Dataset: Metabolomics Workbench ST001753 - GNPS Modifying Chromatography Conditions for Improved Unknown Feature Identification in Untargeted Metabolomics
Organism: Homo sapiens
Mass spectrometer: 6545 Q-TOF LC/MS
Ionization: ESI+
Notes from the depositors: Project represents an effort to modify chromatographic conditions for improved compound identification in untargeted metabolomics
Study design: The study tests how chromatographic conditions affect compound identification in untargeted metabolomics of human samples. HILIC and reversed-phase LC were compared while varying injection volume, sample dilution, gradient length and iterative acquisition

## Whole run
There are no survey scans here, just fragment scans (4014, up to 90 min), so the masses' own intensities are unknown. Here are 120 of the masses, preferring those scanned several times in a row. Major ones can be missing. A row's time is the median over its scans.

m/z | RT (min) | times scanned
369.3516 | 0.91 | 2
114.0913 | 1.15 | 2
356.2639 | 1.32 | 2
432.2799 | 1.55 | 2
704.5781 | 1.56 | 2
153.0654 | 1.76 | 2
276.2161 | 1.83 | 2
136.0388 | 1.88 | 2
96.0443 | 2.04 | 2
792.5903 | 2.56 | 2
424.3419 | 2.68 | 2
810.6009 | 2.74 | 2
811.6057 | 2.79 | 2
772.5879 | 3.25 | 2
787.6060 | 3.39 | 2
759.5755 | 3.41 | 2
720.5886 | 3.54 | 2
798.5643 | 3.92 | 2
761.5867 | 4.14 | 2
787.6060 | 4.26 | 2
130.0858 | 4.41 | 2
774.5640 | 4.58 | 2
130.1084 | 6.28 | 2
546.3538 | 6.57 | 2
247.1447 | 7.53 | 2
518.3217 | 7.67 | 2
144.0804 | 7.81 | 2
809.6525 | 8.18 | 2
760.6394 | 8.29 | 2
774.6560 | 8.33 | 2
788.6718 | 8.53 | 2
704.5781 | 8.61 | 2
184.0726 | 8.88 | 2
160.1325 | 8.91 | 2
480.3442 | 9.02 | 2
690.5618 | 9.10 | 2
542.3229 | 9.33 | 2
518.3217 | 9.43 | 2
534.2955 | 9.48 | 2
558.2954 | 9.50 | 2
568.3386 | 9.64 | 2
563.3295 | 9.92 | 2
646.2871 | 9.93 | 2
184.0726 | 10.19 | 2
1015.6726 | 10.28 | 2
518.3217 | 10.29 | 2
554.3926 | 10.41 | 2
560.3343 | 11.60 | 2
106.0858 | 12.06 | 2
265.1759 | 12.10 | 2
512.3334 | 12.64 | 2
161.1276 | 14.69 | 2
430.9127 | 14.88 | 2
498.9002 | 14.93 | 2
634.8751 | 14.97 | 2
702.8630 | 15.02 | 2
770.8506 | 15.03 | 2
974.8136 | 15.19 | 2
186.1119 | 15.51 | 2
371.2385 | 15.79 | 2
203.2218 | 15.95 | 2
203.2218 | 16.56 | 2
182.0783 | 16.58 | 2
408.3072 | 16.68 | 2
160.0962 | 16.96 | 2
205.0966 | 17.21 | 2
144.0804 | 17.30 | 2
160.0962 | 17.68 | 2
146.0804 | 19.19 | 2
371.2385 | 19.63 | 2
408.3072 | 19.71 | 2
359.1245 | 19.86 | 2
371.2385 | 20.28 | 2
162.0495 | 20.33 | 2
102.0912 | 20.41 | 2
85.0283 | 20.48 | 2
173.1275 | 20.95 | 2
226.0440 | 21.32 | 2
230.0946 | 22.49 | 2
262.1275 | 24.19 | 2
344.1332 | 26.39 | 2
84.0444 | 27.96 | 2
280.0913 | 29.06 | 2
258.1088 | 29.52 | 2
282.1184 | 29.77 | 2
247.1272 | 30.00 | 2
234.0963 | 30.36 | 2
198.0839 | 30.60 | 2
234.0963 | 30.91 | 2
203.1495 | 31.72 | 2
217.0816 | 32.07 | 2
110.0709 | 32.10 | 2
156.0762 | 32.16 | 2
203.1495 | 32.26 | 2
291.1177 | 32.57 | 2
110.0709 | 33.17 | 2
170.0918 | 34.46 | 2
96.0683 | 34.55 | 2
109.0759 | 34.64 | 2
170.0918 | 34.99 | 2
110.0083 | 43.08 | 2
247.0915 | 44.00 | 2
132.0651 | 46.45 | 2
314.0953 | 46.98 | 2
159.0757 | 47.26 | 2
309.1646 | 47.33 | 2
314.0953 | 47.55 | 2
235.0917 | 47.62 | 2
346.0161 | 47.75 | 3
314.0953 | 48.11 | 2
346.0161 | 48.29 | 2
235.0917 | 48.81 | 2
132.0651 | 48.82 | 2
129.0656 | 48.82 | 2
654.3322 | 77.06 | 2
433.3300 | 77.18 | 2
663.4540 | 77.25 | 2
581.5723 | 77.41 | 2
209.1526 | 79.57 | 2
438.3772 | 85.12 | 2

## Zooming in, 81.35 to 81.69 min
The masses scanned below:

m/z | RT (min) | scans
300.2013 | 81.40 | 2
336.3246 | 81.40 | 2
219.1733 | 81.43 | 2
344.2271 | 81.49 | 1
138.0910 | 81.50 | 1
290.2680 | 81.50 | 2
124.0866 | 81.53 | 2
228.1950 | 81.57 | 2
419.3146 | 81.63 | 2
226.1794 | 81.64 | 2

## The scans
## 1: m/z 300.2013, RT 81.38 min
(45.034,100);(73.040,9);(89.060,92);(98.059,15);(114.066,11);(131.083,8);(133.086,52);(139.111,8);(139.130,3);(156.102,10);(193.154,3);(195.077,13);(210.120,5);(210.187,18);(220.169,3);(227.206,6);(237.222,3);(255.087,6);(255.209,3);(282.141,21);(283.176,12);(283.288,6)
Mass differences fit NH3 to 283.176. [M+NH4]+ of C12H26O7, probably Hexaethylene glycol, OCCOCCOCCOCCOCCOCCO.
Candidates for C12H26O7 [M+NH4]+, with the chance of each:
  Hexaethylene glycol, OCCOCCOCCOCCOCCOCCO, p=86%
  not listed, p=14%

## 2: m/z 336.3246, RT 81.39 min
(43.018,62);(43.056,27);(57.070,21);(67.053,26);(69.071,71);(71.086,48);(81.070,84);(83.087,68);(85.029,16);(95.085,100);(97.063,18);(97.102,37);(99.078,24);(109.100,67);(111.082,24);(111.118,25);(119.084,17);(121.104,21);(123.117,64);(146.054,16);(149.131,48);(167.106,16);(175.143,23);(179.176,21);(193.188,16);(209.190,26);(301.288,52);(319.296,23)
Mass differences fit H2O + NH3 to 301.288. Ion formula probably C22H42NO+.

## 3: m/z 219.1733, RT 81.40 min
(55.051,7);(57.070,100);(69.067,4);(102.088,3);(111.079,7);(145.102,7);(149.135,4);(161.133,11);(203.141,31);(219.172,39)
Ion formula probably C15H23O+. This spectrum alone may not be enough to confirm it.
Candidates for C15H22O [M+H]+, with the chance of each:
  C=C1C=C(C(C)(C)C)C(=O)C(C(C)(C)C)=C1, p=13%
  3,5-Di-tert-butylbenzaldehyde, CC(C)(C)c1cc(C=O)cc(C(C)(C)C)c1, p=4%
  not listed, p=83%

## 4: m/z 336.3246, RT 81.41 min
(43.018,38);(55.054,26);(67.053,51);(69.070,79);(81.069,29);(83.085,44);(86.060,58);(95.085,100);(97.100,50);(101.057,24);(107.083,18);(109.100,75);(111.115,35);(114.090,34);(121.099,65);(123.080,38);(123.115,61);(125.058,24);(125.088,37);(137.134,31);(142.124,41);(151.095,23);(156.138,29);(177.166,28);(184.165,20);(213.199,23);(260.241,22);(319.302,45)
Tentatively the lipid FA 22:2 amide (C22H41NO, [M+H]+).

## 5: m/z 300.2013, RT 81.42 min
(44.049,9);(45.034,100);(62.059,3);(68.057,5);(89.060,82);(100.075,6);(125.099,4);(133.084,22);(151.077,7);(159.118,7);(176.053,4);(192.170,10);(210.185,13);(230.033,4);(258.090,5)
Composition C12H30NO7+; not identified further.

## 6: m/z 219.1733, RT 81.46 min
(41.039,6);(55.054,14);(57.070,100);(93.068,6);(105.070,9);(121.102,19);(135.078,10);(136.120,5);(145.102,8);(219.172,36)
Ion formula probably C15H23O+. This spectrum alone may not be enough to confirm it.
Candidates for C15H22O [M+H]+, with the chance of each:
  3,5-Di-tert-butylbenzaldehyde, CC(C)(C)c1cc(C=O)cc(C(C)(C)C)c1, p=36%
  not listed, p=64%

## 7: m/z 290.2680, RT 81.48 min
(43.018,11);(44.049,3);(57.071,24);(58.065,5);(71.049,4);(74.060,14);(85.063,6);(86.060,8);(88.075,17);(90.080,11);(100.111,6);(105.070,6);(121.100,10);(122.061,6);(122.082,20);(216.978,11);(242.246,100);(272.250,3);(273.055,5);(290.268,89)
Composition C16H36NO3+; not identified further. This scan alone may not settle the call.

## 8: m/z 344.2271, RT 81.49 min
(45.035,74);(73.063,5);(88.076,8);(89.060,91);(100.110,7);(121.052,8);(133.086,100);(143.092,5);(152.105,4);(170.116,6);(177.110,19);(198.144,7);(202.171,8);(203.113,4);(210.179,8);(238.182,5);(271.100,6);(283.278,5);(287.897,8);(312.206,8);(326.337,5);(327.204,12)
By mass alone: 89.060 C4H9O2+, 88.076 C4H10NO+. Often a marker: 89.060 (polyethylene glycol unit); isomers are possible.

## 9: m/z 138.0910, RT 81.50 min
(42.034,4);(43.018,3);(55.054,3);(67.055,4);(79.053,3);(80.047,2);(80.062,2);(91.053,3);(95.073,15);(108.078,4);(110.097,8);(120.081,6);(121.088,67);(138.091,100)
Ion C8H12NO+, likely [M+H]+ of C8H11NO; structure open.
Candidates, with the chance of each:
  2,4,6-Trimethylpyridine 1-oxide, Cc1cc(C)[n+]([O-])c(C)c1 as [M+H]+, p=25%
  1-hydroxy-2,4,5-trimethylpyridin-1-ium, Cc1cc(C)[n+](O)cc1C as [M]+, p=13%
  1-hydroxy-2,3,6-trimethylpyridin-1-ium, Cc1ccc(C)[n+](O)c1C as [M]+, p=9%
  1-hydroxy-2,3,4-trimethylpyridin-1-ium, Cc1cc[n+](O)c(C)c1C as [M]+, p=7%
  2,3,5-trimethyl-1-oxidopyridin-1-ium, Cc1cc(C)c(C)[n+]([O-])c1 as [M+H]+, p=4%
  not listed, p=42%

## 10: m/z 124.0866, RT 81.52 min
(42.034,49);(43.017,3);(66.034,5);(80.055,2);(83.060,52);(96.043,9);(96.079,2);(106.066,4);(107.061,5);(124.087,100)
Composition C6H10N3+; not identified further.

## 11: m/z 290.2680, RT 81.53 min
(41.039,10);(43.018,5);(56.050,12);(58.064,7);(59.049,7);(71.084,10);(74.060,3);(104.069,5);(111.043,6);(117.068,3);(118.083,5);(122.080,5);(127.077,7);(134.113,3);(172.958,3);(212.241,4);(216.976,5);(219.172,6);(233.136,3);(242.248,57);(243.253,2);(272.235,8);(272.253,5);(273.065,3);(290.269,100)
Composition C16H36NO3+; not identified further.

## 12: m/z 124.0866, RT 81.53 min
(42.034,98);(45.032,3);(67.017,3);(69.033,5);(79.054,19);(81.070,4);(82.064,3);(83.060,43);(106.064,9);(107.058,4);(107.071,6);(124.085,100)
Composition C6H10N3+; not identified further.

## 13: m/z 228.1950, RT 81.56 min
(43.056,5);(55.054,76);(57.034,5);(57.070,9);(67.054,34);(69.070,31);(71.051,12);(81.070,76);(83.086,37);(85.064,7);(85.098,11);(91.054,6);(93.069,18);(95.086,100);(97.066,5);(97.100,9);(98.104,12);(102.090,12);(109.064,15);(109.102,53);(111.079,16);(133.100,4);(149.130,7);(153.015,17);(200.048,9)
Composition C13H26NO2+; not identified further.

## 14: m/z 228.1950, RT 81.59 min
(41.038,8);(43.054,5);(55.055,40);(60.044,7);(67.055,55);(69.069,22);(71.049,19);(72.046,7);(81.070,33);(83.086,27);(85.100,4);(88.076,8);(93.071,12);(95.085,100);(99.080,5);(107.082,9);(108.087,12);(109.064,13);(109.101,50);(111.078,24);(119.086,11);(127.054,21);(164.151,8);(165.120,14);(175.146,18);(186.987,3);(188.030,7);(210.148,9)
Composition C13H26NO2+; not identified further.

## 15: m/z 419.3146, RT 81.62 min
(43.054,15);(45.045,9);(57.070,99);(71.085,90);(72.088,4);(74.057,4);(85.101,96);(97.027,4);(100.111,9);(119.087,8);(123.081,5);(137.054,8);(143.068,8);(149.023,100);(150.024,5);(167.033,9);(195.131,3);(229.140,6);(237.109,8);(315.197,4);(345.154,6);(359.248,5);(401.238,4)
Putatively Bis(3,5,5-trimethylhexyl) phthalate (C26H42O4, [M+H]+): CC(CCOC(=O)c1ccccc1C(=O)OCCC(C)CC(C)(C)C)CC(C)(C)C A positional isomer or stereoisomer could give the same spectrum.

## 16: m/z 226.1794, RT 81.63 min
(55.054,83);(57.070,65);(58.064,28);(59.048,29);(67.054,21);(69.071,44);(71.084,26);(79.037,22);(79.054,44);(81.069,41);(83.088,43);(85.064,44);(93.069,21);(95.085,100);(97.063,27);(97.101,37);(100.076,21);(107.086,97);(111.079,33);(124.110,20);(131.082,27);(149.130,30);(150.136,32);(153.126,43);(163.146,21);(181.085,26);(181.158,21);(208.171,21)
Composition C13H24NO2+; not identified further.

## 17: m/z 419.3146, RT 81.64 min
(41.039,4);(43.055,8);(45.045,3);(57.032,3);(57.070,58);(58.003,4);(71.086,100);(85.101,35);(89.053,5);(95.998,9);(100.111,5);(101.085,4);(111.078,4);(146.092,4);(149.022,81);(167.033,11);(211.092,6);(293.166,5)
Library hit: Bis(3,5,5-trimethylhexyl) phthalate; C26H42O4; [M+H]+; CC(CCOC(=O)c1ccccc1C(=O)OCCC(C)CC(C)(C)C)CC(C)(C)C. No standard was run, so an isomer is possible.

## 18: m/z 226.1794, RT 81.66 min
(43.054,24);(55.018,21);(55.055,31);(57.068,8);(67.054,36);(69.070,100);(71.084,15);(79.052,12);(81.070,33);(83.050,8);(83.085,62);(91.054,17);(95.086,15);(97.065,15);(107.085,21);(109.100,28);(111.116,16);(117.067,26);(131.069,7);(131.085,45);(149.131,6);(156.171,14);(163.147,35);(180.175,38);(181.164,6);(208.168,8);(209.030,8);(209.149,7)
Ion C13H24NO2+, likely [M+H]+ of C13H23NO2; structure open.

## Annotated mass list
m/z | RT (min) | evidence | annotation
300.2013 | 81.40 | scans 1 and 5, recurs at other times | likely Hexaethylene glycol, C12H26O7 [M+NH4]+, usually a lab contaminant (perhaps background, or a peak's tail)
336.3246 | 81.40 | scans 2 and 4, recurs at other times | tentatively FA 22:2 amide, C22H41NO [M+H]+, usually a lab contaminant (perhaps background, or a peak's tail)
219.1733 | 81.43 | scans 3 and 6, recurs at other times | tentatively C15H23O+ (perhaps background, or a peak's tail)
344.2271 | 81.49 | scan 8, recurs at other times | unknown (perhaps background, or a peak's tail)
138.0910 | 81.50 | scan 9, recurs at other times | probably C8H11NO [M+H]+ (perhaps background, or a peak's tail)
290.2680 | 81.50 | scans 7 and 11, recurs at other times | probably C16H36NO3+ (perhaps background, or a peak's tail)
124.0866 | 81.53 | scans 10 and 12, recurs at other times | C6H10N3+ (perhaps background, or a peak's tail)
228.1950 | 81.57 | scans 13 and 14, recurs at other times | C13H26NO2+ (perhaps background, or a peak's tail)
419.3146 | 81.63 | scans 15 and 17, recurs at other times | putatively Bis(3,5,5-trimethylhexyl) phthalate or an isomer, C26H42O4 [M+H]+, usually a lab contaminant (perhaps background, or a peak's tail)
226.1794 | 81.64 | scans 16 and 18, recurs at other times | probably C13H23NO2 [M+H]+ (perhaps background, or a peak's tail)